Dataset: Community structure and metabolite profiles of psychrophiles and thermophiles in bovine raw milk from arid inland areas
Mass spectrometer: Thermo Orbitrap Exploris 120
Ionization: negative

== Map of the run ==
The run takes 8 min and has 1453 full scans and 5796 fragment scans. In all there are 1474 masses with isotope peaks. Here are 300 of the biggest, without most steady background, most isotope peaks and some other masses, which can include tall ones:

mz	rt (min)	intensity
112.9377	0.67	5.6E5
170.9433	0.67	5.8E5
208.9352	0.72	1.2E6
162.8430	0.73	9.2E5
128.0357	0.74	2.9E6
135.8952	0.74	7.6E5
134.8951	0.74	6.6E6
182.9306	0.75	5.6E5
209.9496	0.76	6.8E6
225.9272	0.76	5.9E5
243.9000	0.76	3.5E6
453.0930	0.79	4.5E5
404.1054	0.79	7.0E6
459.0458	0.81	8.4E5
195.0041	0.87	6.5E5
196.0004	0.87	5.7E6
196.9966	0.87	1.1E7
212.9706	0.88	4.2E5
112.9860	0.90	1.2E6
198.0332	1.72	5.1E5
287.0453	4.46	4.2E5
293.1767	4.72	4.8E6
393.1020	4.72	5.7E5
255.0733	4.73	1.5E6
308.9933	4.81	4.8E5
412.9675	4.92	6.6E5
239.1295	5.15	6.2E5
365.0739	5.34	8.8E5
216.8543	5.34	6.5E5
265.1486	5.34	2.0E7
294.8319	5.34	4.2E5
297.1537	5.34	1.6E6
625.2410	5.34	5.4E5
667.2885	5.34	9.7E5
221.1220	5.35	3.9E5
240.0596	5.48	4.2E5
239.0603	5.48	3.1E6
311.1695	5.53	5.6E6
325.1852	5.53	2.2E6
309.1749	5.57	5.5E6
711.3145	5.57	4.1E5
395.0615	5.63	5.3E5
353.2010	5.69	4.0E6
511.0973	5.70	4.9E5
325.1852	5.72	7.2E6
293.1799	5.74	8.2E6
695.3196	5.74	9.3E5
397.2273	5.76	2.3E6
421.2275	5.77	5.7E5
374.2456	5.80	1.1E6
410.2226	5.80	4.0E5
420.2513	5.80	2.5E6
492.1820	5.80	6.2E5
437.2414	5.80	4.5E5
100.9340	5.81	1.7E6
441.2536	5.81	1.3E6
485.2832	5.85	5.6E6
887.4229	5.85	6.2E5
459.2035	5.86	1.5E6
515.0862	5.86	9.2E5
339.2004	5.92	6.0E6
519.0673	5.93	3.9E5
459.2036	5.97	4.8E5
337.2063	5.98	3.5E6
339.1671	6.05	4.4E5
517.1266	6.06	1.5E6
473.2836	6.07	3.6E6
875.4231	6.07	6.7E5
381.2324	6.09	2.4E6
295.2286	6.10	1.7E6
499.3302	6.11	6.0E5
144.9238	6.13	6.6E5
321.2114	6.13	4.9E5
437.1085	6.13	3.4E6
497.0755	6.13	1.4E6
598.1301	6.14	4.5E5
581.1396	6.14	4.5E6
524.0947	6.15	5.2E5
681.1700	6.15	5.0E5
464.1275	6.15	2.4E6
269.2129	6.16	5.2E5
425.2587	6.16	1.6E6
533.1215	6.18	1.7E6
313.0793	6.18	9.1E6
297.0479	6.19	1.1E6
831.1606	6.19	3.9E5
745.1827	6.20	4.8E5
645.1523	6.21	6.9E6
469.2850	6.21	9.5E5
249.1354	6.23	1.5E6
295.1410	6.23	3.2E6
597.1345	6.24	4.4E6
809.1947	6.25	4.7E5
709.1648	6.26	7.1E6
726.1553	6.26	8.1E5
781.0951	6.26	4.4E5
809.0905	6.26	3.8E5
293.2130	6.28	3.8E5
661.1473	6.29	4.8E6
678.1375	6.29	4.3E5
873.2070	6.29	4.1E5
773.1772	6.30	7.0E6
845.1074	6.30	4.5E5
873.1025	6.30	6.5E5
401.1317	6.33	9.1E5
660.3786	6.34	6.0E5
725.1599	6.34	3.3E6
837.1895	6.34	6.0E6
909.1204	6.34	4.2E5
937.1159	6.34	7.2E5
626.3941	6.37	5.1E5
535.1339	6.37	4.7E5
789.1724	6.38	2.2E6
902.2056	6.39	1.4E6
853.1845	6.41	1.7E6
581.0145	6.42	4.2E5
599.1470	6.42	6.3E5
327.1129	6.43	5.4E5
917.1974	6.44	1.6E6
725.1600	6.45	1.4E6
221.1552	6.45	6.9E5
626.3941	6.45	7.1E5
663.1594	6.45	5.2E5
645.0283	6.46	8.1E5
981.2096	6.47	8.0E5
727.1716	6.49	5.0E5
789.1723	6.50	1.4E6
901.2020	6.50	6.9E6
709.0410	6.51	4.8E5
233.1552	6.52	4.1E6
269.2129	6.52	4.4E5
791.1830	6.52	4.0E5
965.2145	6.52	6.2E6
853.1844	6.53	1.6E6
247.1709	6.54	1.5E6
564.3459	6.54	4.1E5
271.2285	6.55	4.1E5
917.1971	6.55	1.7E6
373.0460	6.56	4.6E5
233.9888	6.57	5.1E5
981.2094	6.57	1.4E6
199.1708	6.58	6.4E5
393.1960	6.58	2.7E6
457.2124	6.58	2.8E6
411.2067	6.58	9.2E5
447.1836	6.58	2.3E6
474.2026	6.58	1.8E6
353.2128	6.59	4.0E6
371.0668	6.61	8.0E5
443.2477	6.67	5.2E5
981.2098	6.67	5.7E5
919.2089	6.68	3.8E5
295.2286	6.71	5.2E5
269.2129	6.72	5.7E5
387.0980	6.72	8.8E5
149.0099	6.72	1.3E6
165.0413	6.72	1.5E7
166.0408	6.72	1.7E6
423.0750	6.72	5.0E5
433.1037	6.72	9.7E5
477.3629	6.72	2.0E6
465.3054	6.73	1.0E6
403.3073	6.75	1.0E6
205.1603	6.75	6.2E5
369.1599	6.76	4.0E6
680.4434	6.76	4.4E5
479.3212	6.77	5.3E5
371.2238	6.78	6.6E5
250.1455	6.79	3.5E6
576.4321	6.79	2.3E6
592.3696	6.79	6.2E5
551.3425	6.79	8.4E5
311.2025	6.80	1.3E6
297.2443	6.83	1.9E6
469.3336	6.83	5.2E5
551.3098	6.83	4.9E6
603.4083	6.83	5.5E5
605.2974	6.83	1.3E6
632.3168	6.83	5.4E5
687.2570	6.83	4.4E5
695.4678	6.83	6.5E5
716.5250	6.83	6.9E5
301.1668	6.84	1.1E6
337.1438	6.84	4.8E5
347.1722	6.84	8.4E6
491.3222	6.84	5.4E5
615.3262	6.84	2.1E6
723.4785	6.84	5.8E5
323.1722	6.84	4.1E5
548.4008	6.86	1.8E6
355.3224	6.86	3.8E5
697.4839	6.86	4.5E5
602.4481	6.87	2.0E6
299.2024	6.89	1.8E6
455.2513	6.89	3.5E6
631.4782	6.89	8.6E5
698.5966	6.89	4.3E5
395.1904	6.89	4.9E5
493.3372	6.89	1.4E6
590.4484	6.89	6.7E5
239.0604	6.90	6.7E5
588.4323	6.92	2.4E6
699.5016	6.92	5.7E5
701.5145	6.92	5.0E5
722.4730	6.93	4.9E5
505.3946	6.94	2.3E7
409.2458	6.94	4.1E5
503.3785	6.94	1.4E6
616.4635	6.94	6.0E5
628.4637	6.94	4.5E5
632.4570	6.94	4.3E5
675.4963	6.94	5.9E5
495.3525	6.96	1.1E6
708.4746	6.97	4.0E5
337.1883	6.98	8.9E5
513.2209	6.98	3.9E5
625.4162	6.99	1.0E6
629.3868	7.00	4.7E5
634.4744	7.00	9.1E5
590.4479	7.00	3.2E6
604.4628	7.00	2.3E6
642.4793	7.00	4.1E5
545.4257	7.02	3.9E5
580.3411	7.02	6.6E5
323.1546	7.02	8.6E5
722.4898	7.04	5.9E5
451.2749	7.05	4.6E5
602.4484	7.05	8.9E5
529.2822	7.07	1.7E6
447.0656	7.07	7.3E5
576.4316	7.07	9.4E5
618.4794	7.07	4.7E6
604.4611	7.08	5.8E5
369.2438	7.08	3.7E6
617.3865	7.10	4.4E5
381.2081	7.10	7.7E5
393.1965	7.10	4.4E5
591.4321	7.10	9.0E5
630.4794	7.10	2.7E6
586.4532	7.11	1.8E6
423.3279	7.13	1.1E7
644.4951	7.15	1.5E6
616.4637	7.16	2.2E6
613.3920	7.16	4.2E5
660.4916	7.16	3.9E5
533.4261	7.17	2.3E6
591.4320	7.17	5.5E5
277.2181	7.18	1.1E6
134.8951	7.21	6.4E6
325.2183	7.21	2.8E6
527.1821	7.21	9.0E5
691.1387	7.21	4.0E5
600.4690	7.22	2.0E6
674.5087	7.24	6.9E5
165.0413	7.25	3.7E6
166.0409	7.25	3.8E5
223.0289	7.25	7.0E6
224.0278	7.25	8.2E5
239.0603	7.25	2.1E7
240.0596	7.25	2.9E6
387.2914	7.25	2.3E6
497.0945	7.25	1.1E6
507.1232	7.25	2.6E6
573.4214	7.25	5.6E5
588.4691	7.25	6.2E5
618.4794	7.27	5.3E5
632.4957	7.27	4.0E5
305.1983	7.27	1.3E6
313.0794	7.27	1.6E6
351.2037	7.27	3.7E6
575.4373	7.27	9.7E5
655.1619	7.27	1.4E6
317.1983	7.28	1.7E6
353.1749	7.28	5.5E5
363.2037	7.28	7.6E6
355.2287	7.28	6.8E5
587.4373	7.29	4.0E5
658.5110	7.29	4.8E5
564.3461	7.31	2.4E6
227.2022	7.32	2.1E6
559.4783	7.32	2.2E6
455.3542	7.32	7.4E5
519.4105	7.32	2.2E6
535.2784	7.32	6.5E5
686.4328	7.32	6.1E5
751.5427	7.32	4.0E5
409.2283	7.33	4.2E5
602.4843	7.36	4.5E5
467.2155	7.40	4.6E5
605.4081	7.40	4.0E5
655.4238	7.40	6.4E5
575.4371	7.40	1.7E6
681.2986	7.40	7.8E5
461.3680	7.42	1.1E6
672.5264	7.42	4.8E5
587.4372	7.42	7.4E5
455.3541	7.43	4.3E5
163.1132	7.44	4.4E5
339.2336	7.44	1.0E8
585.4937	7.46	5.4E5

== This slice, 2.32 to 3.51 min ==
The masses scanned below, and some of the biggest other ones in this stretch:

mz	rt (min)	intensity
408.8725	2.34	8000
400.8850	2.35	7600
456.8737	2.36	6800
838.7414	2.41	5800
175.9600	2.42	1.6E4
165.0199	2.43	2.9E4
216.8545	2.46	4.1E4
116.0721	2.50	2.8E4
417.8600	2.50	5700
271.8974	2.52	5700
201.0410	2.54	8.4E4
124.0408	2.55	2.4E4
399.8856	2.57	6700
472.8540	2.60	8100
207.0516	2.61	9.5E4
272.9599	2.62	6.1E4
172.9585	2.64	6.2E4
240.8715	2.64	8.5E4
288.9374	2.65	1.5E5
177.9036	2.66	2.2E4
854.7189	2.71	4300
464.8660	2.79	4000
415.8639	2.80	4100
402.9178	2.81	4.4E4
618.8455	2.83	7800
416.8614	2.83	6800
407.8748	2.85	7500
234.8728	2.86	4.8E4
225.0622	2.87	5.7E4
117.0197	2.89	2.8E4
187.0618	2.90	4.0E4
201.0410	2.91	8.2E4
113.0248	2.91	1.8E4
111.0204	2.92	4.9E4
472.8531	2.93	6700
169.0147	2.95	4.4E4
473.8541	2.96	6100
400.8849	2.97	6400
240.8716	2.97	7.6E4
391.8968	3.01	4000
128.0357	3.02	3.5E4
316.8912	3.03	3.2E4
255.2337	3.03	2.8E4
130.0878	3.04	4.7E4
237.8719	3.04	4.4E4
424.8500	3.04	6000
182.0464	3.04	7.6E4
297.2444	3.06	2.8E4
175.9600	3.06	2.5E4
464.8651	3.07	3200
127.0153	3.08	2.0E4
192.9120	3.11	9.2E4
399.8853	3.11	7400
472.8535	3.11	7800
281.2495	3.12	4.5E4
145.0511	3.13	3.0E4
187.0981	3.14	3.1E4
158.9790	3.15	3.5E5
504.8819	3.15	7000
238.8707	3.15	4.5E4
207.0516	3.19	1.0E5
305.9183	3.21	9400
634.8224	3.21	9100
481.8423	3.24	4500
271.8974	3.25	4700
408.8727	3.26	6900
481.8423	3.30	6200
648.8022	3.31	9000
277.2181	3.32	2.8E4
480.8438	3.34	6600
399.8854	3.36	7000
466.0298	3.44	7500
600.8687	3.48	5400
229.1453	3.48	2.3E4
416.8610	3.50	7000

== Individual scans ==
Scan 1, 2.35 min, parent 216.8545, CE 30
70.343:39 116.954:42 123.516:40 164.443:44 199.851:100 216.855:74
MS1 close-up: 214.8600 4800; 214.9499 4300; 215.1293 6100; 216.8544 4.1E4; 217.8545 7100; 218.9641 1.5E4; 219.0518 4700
Likely inorganic or metal-containing ion. A better scan would help confirm this. Estimated probability 0.78.

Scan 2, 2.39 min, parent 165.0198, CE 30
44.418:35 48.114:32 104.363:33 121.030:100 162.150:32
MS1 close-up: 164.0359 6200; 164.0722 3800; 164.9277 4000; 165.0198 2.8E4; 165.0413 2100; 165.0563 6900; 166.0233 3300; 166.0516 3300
Composition C8H5O4-; not identified further. A better scan would help confirm this. Much of the strong signal is not assigned to this ion.

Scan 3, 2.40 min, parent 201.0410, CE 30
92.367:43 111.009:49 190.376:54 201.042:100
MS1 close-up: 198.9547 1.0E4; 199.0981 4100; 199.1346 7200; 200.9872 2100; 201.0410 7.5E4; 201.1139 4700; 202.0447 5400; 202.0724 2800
Composition C8H9O6-; not identified further. A better scan would help confirm this.

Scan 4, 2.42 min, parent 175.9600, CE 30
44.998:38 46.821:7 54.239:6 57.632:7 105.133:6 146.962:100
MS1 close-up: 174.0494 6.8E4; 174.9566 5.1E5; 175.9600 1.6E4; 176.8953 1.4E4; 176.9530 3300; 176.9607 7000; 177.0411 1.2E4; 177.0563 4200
Likely inorganic or metal-containing ion. A better scan would help confirm this. Estimated probability 0.78.

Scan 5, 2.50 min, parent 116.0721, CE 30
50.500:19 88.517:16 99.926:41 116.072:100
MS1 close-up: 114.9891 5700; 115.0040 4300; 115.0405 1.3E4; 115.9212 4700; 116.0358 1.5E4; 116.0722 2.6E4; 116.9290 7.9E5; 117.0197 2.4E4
Composition C5H10NO2-; not identified further. A better scan would help confirm this.

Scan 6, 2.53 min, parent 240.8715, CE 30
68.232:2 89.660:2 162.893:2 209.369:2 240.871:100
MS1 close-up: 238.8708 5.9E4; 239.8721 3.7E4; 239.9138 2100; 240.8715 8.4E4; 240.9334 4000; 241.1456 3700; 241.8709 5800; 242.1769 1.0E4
Likely inorganic or metal-containing ion. A better scan would help confirm this. Estimated probability 0.78.

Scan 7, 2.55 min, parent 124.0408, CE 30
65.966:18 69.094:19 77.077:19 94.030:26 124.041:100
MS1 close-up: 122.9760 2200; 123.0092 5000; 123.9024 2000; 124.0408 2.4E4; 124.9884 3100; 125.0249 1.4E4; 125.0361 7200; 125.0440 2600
C6H6NO2-; most likely C6H7NO2 as [M-H]-. No structure assigned.

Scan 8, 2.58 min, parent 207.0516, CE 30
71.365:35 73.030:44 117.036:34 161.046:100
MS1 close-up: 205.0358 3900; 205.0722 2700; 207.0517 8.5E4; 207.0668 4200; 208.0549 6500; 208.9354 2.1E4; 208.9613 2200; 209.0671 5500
Composition C7H11O7-; not identified further. Estimated probability 1.00.
Peaks: m/z 73.030 C3H5O2- | m/z 161.046 C6H9O5- loss of CH2O2

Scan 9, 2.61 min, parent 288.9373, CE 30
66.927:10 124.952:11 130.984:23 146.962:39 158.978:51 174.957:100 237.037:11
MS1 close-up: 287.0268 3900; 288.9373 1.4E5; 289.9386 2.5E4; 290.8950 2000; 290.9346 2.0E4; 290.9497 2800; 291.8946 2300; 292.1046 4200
Likely inorganic or metal-containing ion. Estimated probability 0.80.

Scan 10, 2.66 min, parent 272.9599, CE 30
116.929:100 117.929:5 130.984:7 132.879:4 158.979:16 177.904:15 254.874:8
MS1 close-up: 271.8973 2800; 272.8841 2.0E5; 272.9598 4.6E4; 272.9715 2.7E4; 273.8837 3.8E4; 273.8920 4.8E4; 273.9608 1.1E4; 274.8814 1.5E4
Likely inorganic or metal-containing ion. Estimated probability 0.80. The spectrum may be mixed.

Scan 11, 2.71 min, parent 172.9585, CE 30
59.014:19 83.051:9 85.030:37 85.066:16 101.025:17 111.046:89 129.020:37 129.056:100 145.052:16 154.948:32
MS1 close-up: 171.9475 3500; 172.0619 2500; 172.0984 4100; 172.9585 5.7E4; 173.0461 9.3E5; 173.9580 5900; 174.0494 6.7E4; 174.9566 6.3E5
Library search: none. No formula scored well. Neutral losses: H2O to 154.948. The spectrum may be mixed.

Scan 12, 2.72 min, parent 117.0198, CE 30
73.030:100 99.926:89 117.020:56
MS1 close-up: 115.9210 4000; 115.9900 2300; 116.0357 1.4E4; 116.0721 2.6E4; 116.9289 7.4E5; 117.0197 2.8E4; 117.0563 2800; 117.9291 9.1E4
[M-H]- of C4H6O4, probably Succinic acid, O=C(O)CCC(=O)O. Estimated probability 0.75. The spectrum may be mixed.
Structure candidates for C4H6O4 [M-H]-, most likely first: Succinic acid, O=C(O)CCC(=O)O: 75% | something else: 25%
Peaks: m/z 73.030 C3H5O2- loss of CO2 | m/z 117.020 C4H5O4- precursor

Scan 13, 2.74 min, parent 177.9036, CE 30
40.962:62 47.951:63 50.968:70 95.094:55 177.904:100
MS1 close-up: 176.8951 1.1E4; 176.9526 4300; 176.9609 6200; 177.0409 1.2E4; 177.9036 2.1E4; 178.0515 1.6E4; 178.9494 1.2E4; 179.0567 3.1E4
Likely inorganic or metal-containing ion. Estimated probability 0.65.

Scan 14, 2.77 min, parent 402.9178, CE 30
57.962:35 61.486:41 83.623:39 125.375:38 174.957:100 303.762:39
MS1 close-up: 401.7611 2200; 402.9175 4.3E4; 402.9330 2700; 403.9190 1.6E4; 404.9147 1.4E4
Likely inorganic or metal-containing ion. A better scan would help confirm this. Estimated probability 0.78.

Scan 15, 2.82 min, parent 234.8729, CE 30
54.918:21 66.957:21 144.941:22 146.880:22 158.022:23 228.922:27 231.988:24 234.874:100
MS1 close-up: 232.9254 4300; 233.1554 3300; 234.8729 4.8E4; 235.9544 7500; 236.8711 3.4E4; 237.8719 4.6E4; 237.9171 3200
Likely inorganic or metal-containing ion. Estimated probability 0.65.

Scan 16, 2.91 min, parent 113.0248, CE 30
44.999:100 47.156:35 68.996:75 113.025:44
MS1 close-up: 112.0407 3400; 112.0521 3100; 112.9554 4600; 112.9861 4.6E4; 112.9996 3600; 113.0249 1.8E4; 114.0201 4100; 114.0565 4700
C5H5O3-; most likely C5H6O3 as [M-H]-. No structure assigned. The spectrum may be mixed.

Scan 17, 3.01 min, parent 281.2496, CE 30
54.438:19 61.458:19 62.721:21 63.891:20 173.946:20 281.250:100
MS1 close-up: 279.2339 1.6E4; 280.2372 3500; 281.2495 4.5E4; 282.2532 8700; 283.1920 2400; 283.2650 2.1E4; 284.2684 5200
Composition C18H33O2-; not identified further. A better scan would help confirm this.

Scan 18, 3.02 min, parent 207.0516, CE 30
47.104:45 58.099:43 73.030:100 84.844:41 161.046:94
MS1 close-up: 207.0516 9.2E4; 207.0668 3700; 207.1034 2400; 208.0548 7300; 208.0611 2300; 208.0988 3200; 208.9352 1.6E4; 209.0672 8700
Composition C7H11O7-; not identified further. Estimated probability 1.00.
Peaks: m/z 73.030 C3H5O2- | m/z 161.046 C6H9O5- loss of CH2O2

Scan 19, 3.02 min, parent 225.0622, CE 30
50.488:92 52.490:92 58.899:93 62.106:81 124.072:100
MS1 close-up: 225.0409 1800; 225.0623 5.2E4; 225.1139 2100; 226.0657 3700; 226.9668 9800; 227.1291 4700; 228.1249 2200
Composition C7H13O8-; not identified further. A better scan would help confirm this. Much of the strong signal is not assigned to this ion.

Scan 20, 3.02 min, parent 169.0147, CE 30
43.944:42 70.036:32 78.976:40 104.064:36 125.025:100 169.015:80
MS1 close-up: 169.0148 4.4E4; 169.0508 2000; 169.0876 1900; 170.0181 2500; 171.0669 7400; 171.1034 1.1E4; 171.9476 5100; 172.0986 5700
Composition C7H5O5-; not identified further.

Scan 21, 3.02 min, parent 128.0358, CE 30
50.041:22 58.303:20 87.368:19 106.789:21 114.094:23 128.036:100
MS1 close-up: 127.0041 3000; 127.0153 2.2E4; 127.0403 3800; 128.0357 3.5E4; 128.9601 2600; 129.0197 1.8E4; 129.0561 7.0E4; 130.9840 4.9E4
Composition C5H6NO3-; not identified further. A better scan would help confirm this. Much of the strong signal is not assigned to this ion.

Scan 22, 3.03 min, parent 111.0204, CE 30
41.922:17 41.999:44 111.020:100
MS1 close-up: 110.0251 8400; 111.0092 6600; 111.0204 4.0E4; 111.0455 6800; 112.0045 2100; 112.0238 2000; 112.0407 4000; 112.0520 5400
C4H3N2O2-; most likely C4H4N2O2 as [M-H]-. No structure assigned. A better scan would help confirm this. Estimated probability 0.73.
Structure candidates for C4H4N2O2 [M-H]-, most likely first: Uracil, O=c1cc[nH]c(=O)[nH]1: 32% | 4-methylidenepyrazolidine-3,5-dione, C=C1C(=O)NNC1=O: 4% | something else: 64%
Peaks: m/z 41.999 CNO- loss of C3H3NO | m/z 111.020 C4H3N2O2- precursor

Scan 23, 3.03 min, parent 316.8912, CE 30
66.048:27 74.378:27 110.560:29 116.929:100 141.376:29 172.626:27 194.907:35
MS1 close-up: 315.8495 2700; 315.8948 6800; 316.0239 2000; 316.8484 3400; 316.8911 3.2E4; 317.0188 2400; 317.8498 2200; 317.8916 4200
Likely inorganic or metal-containing ion. A better scan would help confirm this. Estimated probability 0.78.

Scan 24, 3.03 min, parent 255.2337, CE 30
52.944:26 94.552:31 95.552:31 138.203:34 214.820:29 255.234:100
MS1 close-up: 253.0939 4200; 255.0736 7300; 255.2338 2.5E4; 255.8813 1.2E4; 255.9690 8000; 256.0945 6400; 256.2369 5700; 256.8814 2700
Best ion formula, uncertain: C16H31O2-. A better scan would help confirm this. Much of the strong signal is not assigned to this ion. The spectrum may be mixed.

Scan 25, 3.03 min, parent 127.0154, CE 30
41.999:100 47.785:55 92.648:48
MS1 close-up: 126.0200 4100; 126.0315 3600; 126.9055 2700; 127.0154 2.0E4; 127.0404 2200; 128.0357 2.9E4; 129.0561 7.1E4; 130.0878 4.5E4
Composition C4H3N2O3-; not identified further. A better scan would help confirm this. Much of the strong signal is not assigned to this ion.

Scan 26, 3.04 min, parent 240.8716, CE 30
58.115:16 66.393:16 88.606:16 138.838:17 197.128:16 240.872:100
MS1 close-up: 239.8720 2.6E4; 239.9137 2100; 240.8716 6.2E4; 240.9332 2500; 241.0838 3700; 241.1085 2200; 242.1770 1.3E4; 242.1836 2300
Likely inorganic or metal-containing ion. A better scan would help confirm this. Estimated probability 0.78.

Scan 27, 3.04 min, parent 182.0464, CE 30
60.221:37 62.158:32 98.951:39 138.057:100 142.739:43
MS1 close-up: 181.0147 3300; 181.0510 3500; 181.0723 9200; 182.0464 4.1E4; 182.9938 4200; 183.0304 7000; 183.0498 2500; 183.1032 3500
Composition C8H8NO4-; not identified further. A better scan would help confirm this. Much of the strong signal is not assigned to this ion.

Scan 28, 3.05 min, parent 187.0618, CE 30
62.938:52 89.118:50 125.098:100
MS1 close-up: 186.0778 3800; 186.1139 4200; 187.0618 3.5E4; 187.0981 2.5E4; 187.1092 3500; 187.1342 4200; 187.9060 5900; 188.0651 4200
Composition C8H11O5-; not identified further. A better scan would help confirm this. Much of the strong signal is not assigned to this ion.

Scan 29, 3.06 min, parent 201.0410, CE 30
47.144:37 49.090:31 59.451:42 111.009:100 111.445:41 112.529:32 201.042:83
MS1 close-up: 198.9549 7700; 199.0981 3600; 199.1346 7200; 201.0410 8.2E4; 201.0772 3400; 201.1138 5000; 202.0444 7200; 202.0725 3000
Composition C8H9O6-; not identified further. A better scan would help confirm this. Much of the strong signal is not assigned to this ion.

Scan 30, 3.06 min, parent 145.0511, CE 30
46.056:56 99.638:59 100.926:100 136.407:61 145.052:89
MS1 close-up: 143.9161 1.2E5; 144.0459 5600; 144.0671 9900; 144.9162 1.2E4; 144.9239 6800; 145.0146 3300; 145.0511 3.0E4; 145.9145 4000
Composition C6H9O4-; not identified further. A better scan would help confirm this. Much of the strong signal is not assigned to this ion.

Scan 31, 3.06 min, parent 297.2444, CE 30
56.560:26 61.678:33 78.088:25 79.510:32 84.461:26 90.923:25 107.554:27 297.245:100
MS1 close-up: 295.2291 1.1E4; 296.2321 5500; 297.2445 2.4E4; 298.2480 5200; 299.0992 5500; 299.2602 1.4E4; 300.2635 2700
Composition C18H33O3-; not identified further. A better scan would help confirm this. Much of the strong signal is not assigned to this ion.

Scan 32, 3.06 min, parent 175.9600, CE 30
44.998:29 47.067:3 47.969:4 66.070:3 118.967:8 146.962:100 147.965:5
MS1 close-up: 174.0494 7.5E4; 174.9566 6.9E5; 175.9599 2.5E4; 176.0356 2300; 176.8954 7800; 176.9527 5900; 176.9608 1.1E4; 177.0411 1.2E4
Likely inorganic or metal-containing ion. Estimated probability 0.80.

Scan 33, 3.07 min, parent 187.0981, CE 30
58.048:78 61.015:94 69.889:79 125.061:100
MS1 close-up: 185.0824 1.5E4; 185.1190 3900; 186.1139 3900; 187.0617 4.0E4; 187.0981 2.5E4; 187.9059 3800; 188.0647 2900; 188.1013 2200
Composition C9H15O4-; not identified further. Much of the strong signal is not assigned to this ion. The spectrum may be mixed.

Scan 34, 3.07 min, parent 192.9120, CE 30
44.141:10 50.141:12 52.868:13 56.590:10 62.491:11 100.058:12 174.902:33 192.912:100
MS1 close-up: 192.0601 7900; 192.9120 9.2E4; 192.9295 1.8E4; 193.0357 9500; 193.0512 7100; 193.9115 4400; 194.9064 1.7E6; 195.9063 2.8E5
Likely inorganic or metal-containing ion. A better scan would help confirm this. Estimated probability 0.78.

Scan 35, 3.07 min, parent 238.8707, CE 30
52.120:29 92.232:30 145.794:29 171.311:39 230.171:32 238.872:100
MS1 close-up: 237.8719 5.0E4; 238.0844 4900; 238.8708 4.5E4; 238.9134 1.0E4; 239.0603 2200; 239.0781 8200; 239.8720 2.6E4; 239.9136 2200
Likely inorganic or metal-containing ion. A better scan would help confirm this. Estimated probability 0.78.

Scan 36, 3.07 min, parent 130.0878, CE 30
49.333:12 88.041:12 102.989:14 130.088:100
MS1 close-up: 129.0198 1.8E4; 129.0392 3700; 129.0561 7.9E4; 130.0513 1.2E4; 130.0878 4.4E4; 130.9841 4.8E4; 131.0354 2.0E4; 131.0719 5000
Best ion formula, uncertain: C6H12NO2-. A better scan would help confirm this.

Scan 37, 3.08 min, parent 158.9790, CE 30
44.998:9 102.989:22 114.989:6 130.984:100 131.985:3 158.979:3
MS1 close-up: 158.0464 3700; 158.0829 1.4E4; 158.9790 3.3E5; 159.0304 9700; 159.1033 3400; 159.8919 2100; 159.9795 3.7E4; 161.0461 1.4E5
Likely magnesium adduct ion: MgC3H3O6-. Estimated probability 0.86.

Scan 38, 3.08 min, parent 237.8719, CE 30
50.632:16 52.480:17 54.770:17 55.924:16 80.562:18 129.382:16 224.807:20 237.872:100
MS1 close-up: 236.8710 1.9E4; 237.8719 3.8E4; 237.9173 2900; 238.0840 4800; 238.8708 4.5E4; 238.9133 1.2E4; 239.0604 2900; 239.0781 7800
Likely inorganic or metal-containing ion. A better scan would help confirm this. Estimated probability 0.78.

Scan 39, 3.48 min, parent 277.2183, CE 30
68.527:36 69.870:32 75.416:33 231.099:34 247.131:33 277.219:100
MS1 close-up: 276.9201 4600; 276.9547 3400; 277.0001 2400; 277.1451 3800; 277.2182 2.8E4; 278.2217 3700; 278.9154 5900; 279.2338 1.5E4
Best ion formula, uncertain: C18H29O2-. A better scan would help confirm this. Much of the strong signal is not assigned to this ion.

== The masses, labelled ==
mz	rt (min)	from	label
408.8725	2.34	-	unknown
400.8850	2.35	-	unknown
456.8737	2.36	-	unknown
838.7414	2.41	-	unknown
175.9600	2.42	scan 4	probably an inorganic or metal-containing ion
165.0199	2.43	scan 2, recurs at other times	probably C8H5O4- (the spectrum may be mixed) (perhaps background, or a peak's tail)
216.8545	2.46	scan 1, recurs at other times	probably an inorganic or metal-containing ion (perhaps background, or a peak's tail)
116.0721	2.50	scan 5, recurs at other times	probably C5H10NO2- (perhaps background, or a peak's tail)
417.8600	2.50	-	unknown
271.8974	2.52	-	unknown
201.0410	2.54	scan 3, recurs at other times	probably C8H9O6- (perhaps background, or a peak's tail)
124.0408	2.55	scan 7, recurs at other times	probably C6H7NO2 [M-H]- (perhaps background, or a peak's tail)
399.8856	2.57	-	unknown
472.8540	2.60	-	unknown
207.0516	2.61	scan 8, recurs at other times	C7H11O7- (perhaps background, or a peak's tail)
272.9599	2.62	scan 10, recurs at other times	probably an inorganic or metal-containing ion (perhaps background, or a peak's tail)
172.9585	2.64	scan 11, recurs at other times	unknown (perhaps background, or a peak's tail)
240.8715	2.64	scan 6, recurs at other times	probably an inorganic or metal-containing ion (perhaps background, or a peak's tail)
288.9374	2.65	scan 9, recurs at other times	probably an inorganic or metal-containing ion (perhaps background, or a peak's tail)
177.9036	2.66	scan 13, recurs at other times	probably an inorganic or metal-containing ion (perhaps background, or a peak's tail)
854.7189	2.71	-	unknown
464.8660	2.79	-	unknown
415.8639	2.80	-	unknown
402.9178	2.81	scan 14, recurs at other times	probably an inorganic or metal-containing ion (perhaps background, or a peak's tail)
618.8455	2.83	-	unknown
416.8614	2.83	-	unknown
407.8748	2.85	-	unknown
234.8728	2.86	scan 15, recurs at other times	probably an inorganic or metal-containing ion (perhaps background, or a peak's tail)
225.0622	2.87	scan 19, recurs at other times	probably C7H13O8- (the spectrum may be mixed) (perhaps background, or a peak's tail)
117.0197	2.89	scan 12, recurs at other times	likely Succinic acid, C4H6O4 [M-H]- (the spectrum may be mixed) (perhaps background, or a peak's tail)
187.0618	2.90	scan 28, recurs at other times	probably C8H11O5- (the spectrum may be mixed) (perhaps background, or a peak's tail)
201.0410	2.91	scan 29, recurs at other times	probably C8H9O6- (the spectrum may be mixed) (perhaps background, or a peak's tail)
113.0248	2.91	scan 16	probably C5H6O3 [M-H]- (the spectrum may be mixed)
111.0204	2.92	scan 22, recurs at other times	probably C4H4N2O2 [M-H]- (perhaps background, or a peak's tail)
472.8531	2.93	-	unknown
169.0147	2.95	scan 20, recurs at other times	probably C7H5O5- (perhaps background, or a peak's tail)
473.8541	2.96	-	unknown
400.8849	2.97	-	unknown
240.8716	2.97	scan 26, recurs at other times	probably an inorganic or metal-containing ion (perhaps background, or a peak's tail)
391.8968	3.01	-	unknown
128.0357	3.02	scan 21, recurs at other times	probably C5H6NO3- (the spectrum may be mixed) (perhaps background, or a peak's tail)
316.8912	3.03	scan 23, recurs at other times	probably an inorganic or metal-containing ion (perhaps background, or a peak's tail)
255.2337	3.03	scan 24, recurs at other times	tentatively C16H31O2- (the spectrum may be mixed) (perhaps background, or a peak's tail)
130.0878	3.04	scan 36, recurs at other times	tentatively C6H12NO2- (perhaps background, or a peak's tail)
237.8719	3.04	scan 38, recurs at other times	probably an inorganic or metal-containing ion (perhaps background, or a peak's tail)
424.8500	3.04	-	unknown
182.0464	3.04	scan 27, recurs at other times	probably C8H8NO4- (the spectrum may be mixed) (perhaps background, or a peak's tail)
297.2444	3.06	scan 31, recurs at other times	probably C18H33O3- (the spectrum may be mixed) (perhaps background, or a peak's tail)
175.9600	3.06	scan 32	probably an inorganic or metal-containing ion
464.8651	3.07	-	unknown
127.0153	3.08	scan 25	probably C4H3N2O3- (the spectrum may be mixed)
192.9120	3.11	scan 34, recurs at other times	probably an inorganic or metal-containing ion (perhaps background, or a peak's tail)
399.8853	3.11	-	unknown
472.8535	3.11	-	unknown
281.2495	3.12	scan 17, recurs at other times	probably C18H33O2- (perhaps background, or a peak's tail)
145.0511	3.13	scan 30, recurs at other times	probably C6H9O4- (the spectrum may be mixed) (perhaps background, or a peak's tail)
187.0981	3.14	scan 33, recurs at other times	probably C9H15O4- (the spectrum may be mixed) (perhaps background, or a peak's tail)
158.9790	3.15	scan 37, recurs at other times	probably a magnesium adduct ion (perhaps background, or a peak's tail)
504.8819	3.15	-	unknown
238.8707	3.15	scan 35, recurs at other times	probably an inorganic or metal-containing ion (perhaps background, or a peak's tail)
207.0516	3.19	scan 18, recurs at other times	C7H11O7- (perhaps background, or a peak's tail)
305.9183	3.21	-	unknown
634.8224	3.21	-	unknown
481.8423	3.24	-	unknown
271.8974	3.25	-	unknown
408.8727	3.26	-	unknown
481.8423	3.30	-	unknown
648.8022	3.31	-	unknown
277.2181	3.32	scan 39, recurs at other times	tentatively C18H29O2- (the spectrum may be mixed) (perhaps background, or a peak's tail)
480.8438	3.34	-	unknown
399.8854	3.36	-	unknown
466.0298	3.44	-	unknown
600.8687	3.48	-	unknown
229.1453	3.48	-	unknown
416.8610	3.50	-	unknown